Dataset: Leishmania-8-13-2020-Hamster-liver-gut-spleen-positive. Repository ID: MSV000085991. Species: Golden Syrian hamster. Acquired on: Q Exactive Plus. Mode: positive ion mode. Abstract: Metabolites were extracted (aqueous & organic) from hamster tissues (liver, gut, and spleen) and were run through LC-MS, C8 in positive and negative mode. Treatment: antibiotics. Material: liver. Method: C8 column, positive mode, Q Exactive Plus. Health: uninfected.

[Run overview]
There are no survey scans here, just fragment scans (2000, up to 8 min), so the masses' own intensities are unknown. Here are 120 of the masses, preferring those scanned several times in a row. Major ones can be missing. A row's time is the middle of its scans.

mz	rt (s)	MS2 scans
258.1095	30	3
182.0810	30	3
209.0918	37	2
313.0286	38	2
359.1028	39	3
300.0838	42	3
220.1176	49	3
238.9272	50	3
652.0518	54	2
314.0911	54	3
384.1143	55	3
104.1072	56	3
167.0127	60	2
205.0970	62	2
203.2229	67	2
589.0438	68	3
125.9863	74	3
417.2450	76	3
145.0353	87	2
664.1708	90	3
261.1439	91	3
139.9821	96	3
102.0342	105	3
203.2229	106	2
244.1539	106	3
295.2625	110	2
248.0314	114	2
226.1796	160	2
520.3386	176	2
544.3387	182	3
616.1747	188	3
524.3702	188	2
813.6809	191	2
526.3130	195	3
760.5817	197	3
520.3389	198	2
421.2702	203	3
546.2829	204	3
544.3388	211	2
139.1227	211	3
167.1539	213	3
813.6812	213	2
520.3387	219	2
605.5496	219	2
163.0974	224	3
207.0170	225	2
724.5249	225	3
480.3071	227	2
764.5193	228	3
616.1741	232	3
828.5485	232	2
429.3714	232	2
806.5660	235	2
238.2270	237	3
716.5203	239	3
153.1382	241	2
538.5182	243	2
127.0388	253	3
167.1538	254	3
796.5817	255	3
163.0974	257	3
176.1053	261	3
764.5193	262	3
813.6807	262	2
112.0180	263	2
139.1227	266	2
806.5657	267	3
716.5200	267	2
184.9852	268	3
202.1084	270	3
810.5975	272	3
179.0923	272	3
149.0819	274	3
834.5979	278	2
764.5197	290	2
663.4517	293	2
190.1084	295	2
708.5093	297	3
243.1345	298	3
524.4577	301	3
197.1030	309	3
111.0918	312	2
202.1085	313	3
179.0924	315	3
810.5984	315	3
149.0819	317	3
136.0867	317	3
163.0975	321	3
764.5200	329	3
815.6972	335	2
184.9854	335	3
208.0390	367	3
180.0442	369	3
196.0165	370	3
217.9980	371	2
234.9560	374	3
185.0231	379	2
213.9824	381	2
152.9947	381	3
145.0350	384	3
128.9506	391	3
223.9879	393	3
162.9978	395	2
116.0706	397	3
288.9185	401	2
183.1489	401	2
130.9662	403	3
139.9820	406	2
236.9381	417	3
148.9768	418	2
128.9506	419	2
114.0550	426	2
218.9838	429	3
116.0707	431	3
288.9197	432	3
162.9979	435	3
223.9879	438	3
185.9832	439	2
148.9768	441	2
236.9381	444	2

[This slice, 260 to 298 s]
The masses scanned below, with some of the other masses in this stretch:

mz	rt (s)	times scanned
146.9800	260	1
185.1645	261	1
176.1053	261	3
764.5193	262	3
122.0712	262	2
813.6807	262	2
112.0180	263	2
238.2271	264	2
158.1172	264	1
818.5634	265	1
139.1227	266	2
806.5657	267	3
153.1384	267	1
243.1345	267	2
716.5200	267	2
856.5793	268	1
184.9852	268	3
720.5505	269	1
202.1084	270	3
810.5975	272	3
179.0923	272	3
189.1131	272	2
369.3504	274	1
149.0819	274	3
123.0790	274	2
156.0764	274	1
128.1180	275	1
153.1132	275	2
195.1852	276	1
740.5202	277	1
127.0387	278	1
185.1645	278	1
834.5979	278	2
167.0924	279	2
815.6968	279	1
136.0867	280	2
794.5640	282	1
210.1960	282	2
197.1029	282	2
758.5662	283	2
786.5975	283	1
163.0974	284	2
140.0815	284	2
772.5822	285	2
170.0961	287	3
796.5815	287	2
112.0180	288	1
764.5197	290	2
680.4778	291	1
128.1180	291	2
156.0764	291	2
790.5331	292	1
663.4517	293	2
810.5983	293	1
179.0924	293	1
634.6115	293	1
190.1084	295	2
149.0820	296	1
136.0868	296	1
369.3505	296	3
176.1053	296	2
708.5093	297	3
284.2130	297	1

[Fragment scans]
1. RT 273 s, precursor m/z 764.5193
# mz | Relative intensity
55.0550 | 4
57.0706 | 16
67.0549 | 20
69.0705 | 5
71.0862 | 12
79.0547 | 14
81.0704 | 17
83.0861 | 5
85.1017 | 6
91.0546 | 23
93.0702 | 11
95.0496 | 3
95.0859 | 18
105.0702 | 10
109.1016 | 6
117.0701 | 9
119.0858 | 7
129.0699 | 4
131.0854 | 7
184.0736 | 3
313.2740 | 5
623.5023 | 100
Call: phosphatidylethanolamine; PE 38:6; C43H74NO8P; [M+H]+. Sum composition; the individual chains are not resolved.
Peak assignments:
55.0550: C4H7+
57.0706: C4H9+
67.0549: C5H7+
69.0705: C5H9+
71.0862: C5H11+
79.0547: C6H7+
81.0704: C6H9+
83.0861: C6H11+
85.1017: C6H13+
91.0546: C7H7+
93.0702: C7H9+
95.0859: C7H11+
105.0702: C8H9+
109.1016: C8H13+
117.0701: C9H9+
119.0858: C9H11+
131.0854: C10H11+
313.2740: C19H37O3+

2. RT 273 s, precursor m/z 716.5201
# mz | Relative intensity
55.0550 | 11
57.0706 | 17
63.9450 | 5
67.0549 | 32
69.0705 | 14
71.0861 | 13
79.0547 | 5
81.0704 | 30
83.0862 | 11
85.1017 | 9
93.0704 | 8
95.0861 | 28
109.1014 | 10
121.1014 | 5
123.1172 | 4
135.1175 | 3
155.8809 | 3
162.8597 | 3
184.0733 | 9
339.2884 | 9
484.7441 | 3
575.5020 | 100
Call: Ion formula C39H75NO8P+; adduct and structure open. Class: Glycerophospholipids.
Peak assignments:
55.0550: C4H7+
57.0706: C4H9+
67.0549: C5H7+
69.0705: C5H9+
71.0861: C5H11+
79.0547: C6H7+
81.0704: C6H9+
83.0862: C6H11+
85.1017: C6H13+
93.0704: C7H9+
95.0861: C7H11+
109.1014: C8H13+
121.1014: C9H13+
123.1172: C9H15+
184.0733: C5H15NO4P+
339.2884: C21H39O3+
575.5020: C37H67O4+

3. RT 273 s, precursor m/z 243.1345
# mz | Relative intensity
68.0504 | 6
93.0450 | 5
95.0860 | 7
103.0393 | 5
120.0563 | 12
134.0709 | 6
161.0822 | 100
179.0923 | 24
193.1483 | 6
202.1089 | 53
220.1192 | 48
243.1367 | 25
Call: Ion formula C12H15N6+; adduct and structure open. This ion alone may not settle the call.
Peak assignments:
68.0504: C4H6N+
93.0450: C5H5N2+
95.0860: C7H11+
120.0563: C6H6N3+
134.0709: C7H8N3+
161.0822: C8H9N4+ (C4H6N2 lost)
202.1089: C10H12N5+ (C2H3N lost)
243.1367: C12H15N6+ (precursor)

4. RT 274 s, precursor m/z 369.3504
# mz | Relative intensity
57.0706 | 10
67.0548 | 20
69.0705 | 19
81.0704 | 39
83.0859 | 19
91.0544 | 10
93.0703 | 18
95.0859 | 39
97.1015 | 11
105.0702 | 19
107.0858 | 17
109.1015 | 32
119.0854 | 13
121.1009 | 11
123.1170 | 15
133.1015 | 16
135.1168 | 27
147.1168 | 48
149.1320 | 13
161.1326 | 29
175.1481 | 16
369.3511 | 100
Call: Ion formula C27H45+; adduct and structure open. Class: Steroids and steroid derivatives.
Peak assignments:
57.0706: C4H9+
67.0548: C5H7+
69.0705: C5H9+
81.0704: C6H9+
83.0859: C6H11+
91.0544: C7H7+
93.0703: C7H9+
95.0859: C7H11+
97.1015: C7H13+
105.0702: C8H9+
107.0858: C8H11+
109.1015: C8H13+
119.0854: C9H11+
121.1009: C9H13+
123.1170: C9H15+
133.1015: C10H13+
135.1168: C10H15+
147.1168: C11H15+
149.1320: C11H17+
161.1326: C12H17+
175.1481: C13H19+
369.3511: C27H45+ (precursor)

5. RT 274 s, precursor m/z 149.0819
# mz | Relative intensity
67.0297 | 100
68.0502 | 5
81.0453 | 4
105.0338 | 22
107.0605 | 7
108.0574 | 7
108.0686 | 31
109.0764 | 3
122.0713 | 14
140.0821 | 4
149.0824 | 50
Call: Ion formula C7H9N4+; adduct and structure open.
Peak assignments:
67.0297: C3H3N2+ (C4H6N2 lost)
68.0502: C4H6N+ (C3H3N3 lost)
107.0605: C6H7N2+ (CH2N2 lost)
108.0686: C6H8N2+•
122.0713: C6H8N3+ (HCN lost)
149.0824: C7H9N4+ (precursor)

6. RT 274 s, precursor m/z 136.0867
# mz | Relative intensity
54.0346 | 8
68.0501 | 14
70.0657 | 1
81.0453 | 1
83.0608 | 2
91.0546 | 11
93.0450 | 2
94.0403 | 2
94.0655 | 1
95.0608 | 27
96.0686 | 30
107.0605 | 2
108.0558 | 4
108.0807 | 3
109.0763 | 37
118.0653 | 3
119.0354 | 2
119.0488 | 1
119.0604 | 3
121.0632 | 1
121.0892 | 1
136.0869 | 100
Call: Ion formula C7H10N3+; adduct and structure open.
Peak assignments:
54.0346: C3H4N+ (C4H6N2 lost)
68.0501: C4H6N+ (C3H4N2 lost)
83.0608: C4H7N2+ (C3H3N lost)
93.0450: C5H5N2+ (C2H5N lost)
94.0403: C4H4N3+ (C3H6 lost)
95.0608: C5H7N2+ (C2H3N lost)
107.0605: C6H7N2+ (CH3N lost)
108.0558: C5H6N3+ (C2H4 lost)
109.0763: C6H9N2+ (HCN lost)
119.0604: C7H7N2+ (NH3 lost)
136.0869: C7H10N3+ (precursor)

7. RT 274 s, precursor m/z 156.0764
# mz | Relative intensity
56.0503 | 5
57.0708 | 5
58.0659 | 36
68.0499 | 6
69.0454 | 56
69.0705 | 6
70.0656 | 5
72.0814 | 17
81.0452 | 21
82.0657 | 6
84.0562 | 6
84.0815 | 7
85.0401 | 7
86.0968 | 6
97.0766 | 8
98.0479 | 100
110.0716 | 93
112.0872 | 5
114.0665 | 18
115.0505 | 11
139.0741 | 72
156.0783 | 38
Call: Ion C6H10N3O2+, likely [M+H]+ of C6H9N3O2; structure open.
Peak assignments:
56.0503: C3H6N+
57.0708: C4H9+ (C2HN3O2 lost)
58.0659: C3H8N+ (C3H2N2O2 lost)
68.0499: C4H6N+ (C2H4N2O2 lost)
69.0454: C3H5N2+ (C3H5NO2 lost)
69.0705: C5H9+ (CHN3O2 lost)
70.0656: C4H8N+ (C2H2N2O2 lost)
72.0814: C4H10N+ (C2N2O2 lost)
81.0452: C4H5N2+ (C2H5NO2 lost)
82.0657: C5H8N+ (CH2N2O2 lost)
84.0562: C3H6N3+ (C3H4O2 lost)
84.0815: C5H10N+ (CN2O2 lost)
85.0401: C3H5N2O+ (C3H5NO lost)
97.0766: C5H9N2+ (CHNO2 lost)
110.0716: C5H8N3+ (CH2O2 lost)
112.0872: C5H10N3+ (CO2 lost)
114.0665: C4H8N3O+ (C2H2O lost)
115.0505: C4H7N2O2+ (C2H3N lost)
139.0741: C6H9N3O+•
156.0783: C6H10N3O2+ (precursor)
Possible structures for C6H9N3O2 [M+H]+ (probability):
histidine, NC(Cc1c[nH]cn1)C(=O)O, p=36%
something else, p=64%

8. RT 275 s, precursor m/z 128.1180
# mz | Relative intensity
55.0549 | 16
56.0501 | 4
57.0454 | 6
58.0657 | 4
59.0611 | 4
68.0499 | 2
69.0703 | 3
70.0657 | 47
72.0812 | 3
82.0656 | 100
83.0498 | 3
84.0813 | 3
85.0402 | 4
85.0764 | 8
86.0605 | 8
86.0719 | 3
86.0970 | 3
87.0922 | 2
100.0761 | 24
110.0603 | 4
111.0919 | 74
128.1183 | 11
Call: Ion formula C6H14N3+; adduct and structure open.
Peak assignments:
55.0549: C4H7+ (C2H7N3 lost)
57.0454: C2H5N2+ (C4H9N lost)
58.0657: C3H8N+ (C3H6N2 lost)
59.0611: C2H7N2+ (C4H7N lost)
70.0657: C4H8N+ (C2H6N2 lost)
82.0656: C5H8N+ (CH6N2 lost)
85.0764: C4H9N2+ (C2H5N lost)
111.0919: C6H11N2+ (NH3 lost)
128.1183: C6H14N3+ (precursor)

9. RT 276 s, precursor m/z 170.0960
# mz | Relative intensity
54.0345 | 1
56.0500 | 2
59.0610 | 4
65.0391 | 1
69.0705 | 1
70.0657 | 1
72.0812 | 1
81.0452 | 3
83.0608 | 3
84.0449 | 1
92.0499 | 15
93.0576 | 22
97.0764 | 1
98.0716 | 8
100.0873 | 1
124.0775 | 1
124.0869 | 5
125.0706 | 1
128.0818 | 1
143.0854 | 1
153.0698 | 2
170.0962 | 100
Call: Ion formula C12H12N+; adduct and structure open. Class: Benzene and substituted derivatives.
Peak assignments:
56.0500: C3H6N+
65.0391: C5H5+
70.0657: C4H8N+
92.0499: C6H6N+ (C6H6 lost)
93.0576: C6H7N+•
153.0698: C12H9+ (NH3 lost)
170.0962: C12H12N+ (precursor)

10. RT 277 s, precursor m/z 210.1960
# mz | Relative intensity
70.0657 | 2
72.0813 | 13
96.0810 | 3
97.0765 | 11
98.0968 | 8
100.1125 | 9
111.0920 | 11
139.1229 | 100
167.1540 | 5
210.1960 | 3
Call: Ion formula C12H24N3+; adduct and structure open.
Peak assignments:
72.0813: C4H10N+
97.0765: C5H9N2+
98.0968: C6H12N+
100.1125: C6H14N+
111.0920: C6H11N2+ (C6H13N lost)
139.1229: C8H15N2+ (C4H9N lost)
167.1540: C10H19N2+ (C2H5N lost)
210.1960: C12H24N3+ (precursor)

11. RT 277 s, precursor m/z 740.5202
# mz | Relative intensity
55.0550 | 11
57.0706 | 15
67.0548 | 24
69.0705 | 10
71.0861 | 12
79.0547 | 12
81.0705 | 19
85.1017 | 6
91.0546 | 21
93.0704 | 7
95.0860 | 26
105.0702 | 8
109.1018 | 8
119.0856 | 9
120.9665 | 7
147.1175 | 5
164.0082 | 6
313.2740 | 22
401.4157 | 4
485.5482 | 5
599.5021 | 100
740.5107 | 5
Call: Level 3: PE 36:4 | C41H74NO8P | [M+H]+. Only the total of carbons and double bonds is known.
Peak assignments:
55.0550: C4H7+
57.0706: C4H9+
67.0548: C5H7+
69.0705: C5H9+
71.0861: C5H11+
79.0547: C6H7+
81.0705: C6H9+
85.1017: C6H13+
91.0546: C7H7+
93.0704: C7H9+
95.0860: C7H11+
105.0702: C8H9+
109.1018: C8H13+
119.0856: C9H11+
147.1175: C11H15+
313.2740: C19H37O3+
401.4157: C29H53+
599.5021: C39H67O4+

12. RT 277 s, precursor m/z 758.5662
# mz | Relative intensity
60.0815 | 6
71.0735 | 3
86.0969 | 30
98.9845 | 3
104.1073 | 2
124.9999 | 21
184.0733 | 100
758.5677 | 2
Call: Fragments are those of a phosphatidylcholine. Mass fits PC 34:2, C42H80NO8P, as [M+H]+. Sum composition; the individual chains are not resolved.
Peak assignments:
60.0815: C3H10N+
86.0969: C5H12N+
124.9999: C2H6O4P+
184.0733: C5H15NO4P+
758.5677: C42H81NO8P+ (precursor)

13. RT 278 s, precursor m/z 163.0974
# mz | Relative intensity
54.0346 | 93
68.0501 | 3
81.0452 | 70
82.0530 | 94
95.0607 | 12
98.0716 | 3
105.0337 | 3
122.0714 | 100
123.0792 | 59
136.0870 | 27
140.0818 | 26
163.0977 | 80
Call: Ion formula C8H11N4+; adduct and structure open.
Peak assignments:
54.0346: C3H4N+
81.0452: C4H5N2+ (C4H6N2 lost)
95.0607: C5H7N2+ (C3H4N2 lost)
122.0714: C6H8N3+ (C2H3N lost)
123.0792: C6H9N3+•
136.0870: C7H10N3+ (HCN lost)
163.0977: C8H11N4+ (precursor)

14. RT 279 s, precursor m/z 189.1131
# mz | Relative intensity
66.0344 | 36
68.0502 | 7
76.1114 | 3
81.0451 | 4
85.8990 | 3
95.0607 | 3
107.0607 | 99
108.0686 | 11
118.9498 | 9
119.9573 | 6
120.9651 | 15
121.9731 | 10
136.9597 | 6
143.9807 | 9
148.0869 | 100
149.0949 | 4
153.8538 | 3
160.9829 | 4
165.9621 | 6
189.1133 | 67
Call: Ion formula C10H13N4+; adduct and structure open.
Peak assignments:
66.0344: C4H4N+
68.0502: C4H6N+
107.0607: C6H7N2+ (C4H6N2 lost)
108.0686: C6H8N2+•
148.0869: C8H10N3+ (C2H3N lost)
189.1133: C10H13N4+ (precursor)

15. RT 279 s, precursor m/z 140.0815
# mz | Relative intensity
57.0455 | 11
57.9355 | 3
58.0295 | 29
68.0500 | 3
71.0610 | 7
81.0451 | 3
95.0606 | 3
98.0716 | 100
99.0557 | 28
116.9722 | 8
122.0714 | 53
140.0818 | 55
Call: Ion formula C6H10N3O+; adduct and structure open.
Peak assignments:
57.0455: C2H5N2+ (C4H5NO lost)
58.0295: C2H4NO+ (C4H6N2 lost)
71.0610: C3H7N2+ (C3H3NO lost)
98.0716: C4H8N3+ (C2H2O lost)
99.0557: C4H7N2O+ (C2H3N lost)
122.0714: C6H8N3+ (H2O lost)
140.0818: C6H10N3O+ (precursor)

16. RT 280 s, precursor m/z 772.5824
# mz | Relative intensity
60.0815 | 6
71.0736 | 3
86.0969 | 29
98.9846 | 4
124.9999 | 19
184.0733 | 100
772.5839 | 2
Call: Ion formula C43H83NO8P+; adduct and structure open. Class: Glycerophospholipids.
Peak assignments:
60.0815: C3H10N+
86.0969: C5H12N+
124.9999: C2H6O4P+
184.0733: C5H15NO4P+
772.5839: C43H83NO8P+ (precursor)

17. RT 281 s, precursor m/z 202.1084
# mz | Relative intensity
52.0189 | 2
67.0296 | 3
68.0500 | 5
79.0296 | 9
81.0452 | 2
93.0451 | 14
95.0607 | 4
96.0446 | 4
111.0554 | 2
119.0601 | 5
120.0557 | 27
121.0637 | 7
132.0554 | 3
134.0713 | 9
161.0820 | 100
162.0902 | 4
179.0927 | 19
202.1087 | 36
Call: Ion formula C10H12N5+; adduct and structure open.
Peak assignments:
68.0500: C4H6N+
79.0296: C4H3N2+
93.0451: C5H5N2+
119.0601: C7H7N2+ (C3H5N3 lost)
120.0557: C6H6N3+ (C4H6N2 lost)
134.0713: C7H8N3+ (C3H4N2 lost)
161.0820: C8H9N4+ (C2H3N lost)
202.1087: C10H12N5+ (precursor)

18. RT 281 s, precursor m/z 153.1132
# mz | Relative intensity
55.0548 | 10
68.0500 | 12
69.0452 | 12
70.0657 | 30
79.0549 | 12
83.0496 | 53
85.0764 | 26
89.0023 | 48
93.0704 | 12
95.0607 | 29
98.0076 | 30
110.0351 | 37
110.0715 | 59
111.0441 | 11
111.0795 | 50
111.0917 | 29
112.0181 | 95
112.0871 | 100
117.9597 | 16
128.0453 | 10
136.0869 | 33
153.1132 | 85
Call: Ion formula C7H13N4+; adduct and structure open.
Peak assignments:
55.0548: C4H7+ (C3H6N4 lost)
68.0500: C4H6N+ (C3H7N3 lost)
69.0452: C3H5N2+ (C4H8N2 lost)
70.0657: C4H8N+ (C3H5N3 lost)
85.0764: C4H9N2+ (C3H4N2 lost)
95.0607: C5H7N2+ (C2H6N2 lost)
110.0715: C5H8N3+ (C2H5N lost)
111.0917: C6H11N2+ (CH2N2 lost)
112.0871: C5H10N3+ (C2H3N lost)
136.0869: C7H10N3+ (NH3 lost)
153.1132: C7H13N4+ (precursor)

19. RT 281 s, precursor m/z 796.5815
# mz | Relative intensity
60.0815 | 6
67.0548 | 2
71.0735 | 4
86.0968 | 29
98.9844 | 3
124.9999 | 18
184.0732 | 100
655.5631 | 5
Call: Ion formula C45H83NO8P+; adduct and structure open. Class: Glycerophospholipids.
Peak assignments:
60.0815: C3H10N+
86.0968: C5H12N+
124.9999: C2H6O4P+
184.0732: C5H15NO4P+

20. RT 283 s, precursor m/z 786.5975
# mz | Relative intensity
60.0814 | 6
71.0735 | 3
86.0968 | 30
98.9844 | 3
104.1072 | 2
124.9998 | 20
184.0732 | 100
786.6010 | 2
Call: PC 36:2, C44H84NO8P, [M+H]+; phosphatidylcholine by its class-specific fragments. Sum composition; the individual chains are not resolved.
Peak assignments:
60.0814: C3H10N+
86.0968: C5H12N+
124.9998: C2H6O4P+
184.0732: C5H15NO4P+
786.6010: C44H85NO8P+ (precursor)

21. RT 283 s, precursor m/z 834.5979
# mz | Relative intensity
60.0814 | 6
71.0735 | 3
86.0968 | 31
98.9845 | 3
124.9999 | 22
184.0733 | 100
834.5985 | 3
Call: PC 40:6, C48H84NO8P, [M+H]+; phosphatidylcholine by its class-specific fragments.
Peak assignments:
60.0814: C3H10N+
86.0968: C5H12N+
124.9999: C2H6O4P+
184.0733: C5H15NO4P+
834.5985: C48H85NO8P+ (precursor)

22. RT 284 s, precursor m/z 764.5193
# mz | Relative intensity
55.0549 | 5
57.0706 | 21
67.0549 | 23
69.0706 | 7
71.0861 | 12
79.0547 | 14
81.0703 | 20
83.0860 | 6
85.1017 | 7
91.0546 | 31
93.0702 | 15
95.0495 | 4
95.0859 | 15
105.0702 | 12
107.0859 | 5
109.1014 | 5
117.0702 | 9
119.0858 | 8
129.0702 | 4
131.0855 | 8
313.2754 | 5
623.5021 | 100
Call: phosphatidylethanolamine; PE 38:6; C43H74NO8P; [M+H]+. Sum composition; the individual chains are not resolved.
Peak assignments:
55.0549: C4H7+
57.0706: C4H9+
67.0549: C5H7+
69.0706: C5H9+
71.0861: C5H11+
79.0547: C6H7+
81.0703: C6H9+
83.0860: C6H11+
85.1017: C6H13+
91.0546: C7H7+
93.0702: C7H9+
95.0495: C6H7O+
95.0859: C7H11+
105.0702: C8H9+
107.0859: C8H11+
109.1014: C8H13+
117.0702: C9H9+
119.0858: C9H11+
129.0702: C10H9+
131.0855: C10H11+
313.2754: C19H37O3+

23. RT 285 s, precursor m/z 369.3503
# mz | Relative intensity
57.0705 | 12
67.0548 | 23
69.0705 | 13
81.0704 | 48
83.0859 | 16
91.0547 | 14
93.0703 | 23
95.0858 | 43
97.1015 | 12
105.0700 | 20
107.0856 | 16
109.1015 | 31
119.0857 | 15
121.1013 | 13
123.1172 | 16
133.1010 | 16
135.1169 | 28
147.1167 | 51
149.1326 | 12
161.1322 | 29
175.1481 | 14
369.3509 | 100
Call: Ion formula C27H45+; adduct and structure open. Class: Steroids and steroid derivatives.
Peak assignments:
57.0705: C4H9+
67.0548: C5H7+
69.0705: C5H9+
81.0704: C6H9+
83.0859: C6H11+
91.0547: C7H7+
93.0703: C7H9+
95.0858: C7H11+
97.1015: C7H13+
105.0700: C8H9+
107.0856: C8H11+
109.1015: C8H13+
119.0857: C9H11+
121.1013: C9H13+
123.1172: C9H15+
133.1010: C10H13+
135.1169: C10H15+
147.1167: C11H15+
149.1326: C11H17+
161.1322: C12H17+
175.1481: C13H19+
369.3509: C27H45+ (precursor)

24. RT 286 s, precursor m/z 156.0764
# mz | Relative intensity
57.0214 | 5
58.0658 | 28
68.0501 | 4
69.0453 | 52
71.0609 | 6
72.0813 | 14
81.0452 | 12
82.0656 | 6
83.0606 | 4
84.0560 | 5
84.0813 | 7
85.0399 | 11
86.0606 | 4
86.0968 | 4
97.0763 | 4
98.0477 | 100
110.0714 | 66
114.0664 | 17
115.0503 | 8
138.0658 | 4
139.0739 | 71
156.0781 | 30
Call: Ion C6H10N3O2+, likely [M+H]+ of C6H9N3O2; structure open.
Peak assignments:
58.0658: C3H8N+ (C3H2N2O2 lost)
68.0501: C4H6N+ (C2H4N2O2 lost)
69.0453: C3H5N2+ (C3H5NO2 lost)
71.0609: C3H7N2+ (C3H3NO2 lost)
72.0813: C4H10N+ (C2N2O2 lost)
81.0452: C4H5N2+ (C2H5NO2 lost)
82.0656: C5H8N+ (CH2N2O2 lost)
83.0606: C4H7N2+ (C2H3NO2 lost)
84.0560: C3H6N3+ (C3H4O2 lost)
84.0813: C5H10N+ (CN2O2 lost)
85.0399: C3H5N2O+ (C3H5NO lost)
86.0606: C4H8NO+ (C2H2N2O lost)
97.0763: C5H9N2+ (CHNO2 lost)
110.0714: C5H8N3+ (CH2O2 lost)
114.0664: C4H8N3O+ (C2H2O lost)
115.0503: C4H7N2O2+ (C2H3N lost)
138.0658: C6H8N3O+ (H2O lost)
139.0739: C6H9N3O+•
156.0781: C6H10N3O2+ (precursor)
Possible structures for C6H9N3O2 [M+H]+ (probability):
histidine, NC(Cc1c[nH]cn1)C(=O)O, p=35%
something else, p=65%

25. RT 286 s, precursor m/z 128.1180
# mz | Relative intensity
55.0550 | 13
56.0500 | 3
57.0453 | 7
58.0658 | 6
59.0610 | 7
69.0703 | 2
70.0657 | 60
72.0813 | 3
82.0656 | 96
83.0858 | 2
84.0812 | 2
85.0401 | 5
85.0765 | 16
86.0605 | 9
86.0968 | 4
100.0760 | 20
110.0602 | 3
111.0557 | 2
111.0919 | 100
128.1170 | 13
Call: Ion formula C6H14N3+; adduct and structure open.
Peak assignments:
55.0550: C4H7+ (C2H7N3 lost)
57.0453: C2H5N2+ (C4H9N lost)
58.0658: C3H8N+ (C3H6N2 lost)
59.0610: C2H7N2+ (C4H7N lost)
70.0657: C4H8N+ (C2H6N2 lost)
82.0656: C5H8N+ (CH6N2 lost)
85.0765: C4H9N2+ (C2H5N lost)
111.0919: C6H11N2+ (NH3 lost)
128.1170: C6H14N3+ (precursor)

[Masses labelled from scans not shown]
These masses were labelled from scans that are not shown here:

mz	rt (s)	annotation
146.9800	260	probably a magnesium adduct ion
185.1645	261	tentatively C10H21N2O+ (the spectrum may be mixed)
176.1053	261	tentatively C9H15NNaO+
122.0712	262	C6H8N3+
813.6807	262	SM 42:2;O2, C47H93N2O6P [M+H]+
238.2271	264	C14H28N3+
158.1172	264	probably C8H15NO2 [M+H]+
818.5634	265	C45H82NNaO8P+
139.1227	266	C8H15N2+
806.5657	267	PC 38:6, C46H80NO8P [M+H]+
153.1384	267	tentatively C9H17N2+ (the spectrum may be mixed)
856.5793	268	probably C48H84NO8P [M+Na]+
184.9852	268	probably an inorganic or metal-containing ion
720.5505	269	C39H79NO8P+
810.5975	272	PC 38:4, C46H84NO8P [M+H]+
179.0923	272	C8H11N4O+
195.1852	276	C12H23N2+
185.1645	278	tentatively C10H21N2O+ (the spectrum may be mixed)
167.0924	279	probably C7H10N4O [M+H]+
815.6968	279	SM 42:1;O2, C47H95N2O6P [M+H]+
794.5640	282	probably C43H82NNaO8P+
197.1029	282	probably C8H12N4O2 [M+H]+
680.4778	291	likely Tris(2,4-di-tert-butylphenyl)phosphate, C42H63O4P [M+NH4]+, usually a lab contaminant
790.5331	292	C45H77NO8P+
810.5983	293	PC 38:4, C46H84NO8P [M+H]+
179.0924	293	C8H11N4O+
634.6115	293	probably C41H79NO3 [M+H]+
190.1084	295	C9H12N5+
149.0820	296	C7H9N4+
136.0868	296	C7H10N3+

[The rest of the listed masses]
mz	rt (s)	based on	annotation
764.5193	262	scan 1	PE 38:6, C43H74NO8P [M+H]+
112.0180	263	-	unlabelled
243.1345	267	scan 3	probably C12H15N6+
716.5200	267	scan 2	C39H75NO8P+
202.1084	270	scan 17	C10H12N5+
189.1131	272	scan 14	C10H13N4+
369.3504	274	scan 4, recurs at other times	C27H45+ (perhaps background, or a peak's tail)
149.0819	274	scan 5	C7H9N4+
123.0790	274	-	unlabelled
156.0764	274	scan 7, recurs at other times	probably C6H9N3O2 [M+H]+ (perhaps background, or a peak's tail)
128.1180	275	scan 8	C6H14N3+
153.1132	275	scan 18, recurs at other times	C7H13N4+ (perhaps background, or a peak's tail)
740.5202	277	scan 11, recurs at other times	PE 36:4, C41H74NO8P [M+H]+ (perhaps background, or a peak's tail)
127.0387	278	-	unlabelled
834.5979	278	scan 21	PC 40:6, C48H84NO8P [M+H]+
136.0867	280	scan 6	C7H10N3+
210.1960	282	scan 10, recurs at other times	C12H24N3+ (perhaps background, or a peak's tail)
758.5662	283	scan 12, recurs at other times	PC 34:2, C42H80NO8P [M+H]+ (perhaps background, or a peak's tail)
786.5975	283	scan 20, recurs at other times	PC 36:2, C44H84NO8P [M+H]+ (perhaps background, or a peak's tail)
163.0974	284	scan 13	C8H11N4+
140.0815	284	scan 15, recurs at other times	C6H10N3O+ (perhaps background, or a peak's tail)
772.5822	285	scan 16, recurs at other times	C43H83NO8P+ (perhaps background, or a peak's tail)
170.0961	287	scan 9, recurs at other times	C12H12N+ (perhaps background, or a peak's tail)
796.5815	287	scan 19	C45H83NO8P+
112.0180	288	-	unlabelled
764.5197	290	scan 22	PE 38:6, C43H74NO8P [M+H]+
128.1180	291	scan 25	C6H14N3+
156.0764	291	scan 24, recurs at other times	probably C6H9N3O2 [M+H]+ (perhaps background, or a peak's tail)
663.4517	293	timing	probably [M+H]+ of the molecule that gives 680.4778 (likely Tris(2,4-di-tert-butylphenyl)phosphate), usually a lab contaminant
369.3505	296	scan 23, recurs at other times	C27H45+ (perhaps background, or a peak's tail)
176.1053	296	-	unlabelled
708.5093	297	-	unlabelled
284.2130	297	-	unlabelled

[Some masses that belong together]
- At 291 s, 2 masses probably come from one molecule, likely Tris(2,4-di-tert-butylphenyl)phosphate (C42H63O4P), usually a lab contaminant: 680.4778 [M+NH4]+ and 663.4517 [M+H]+.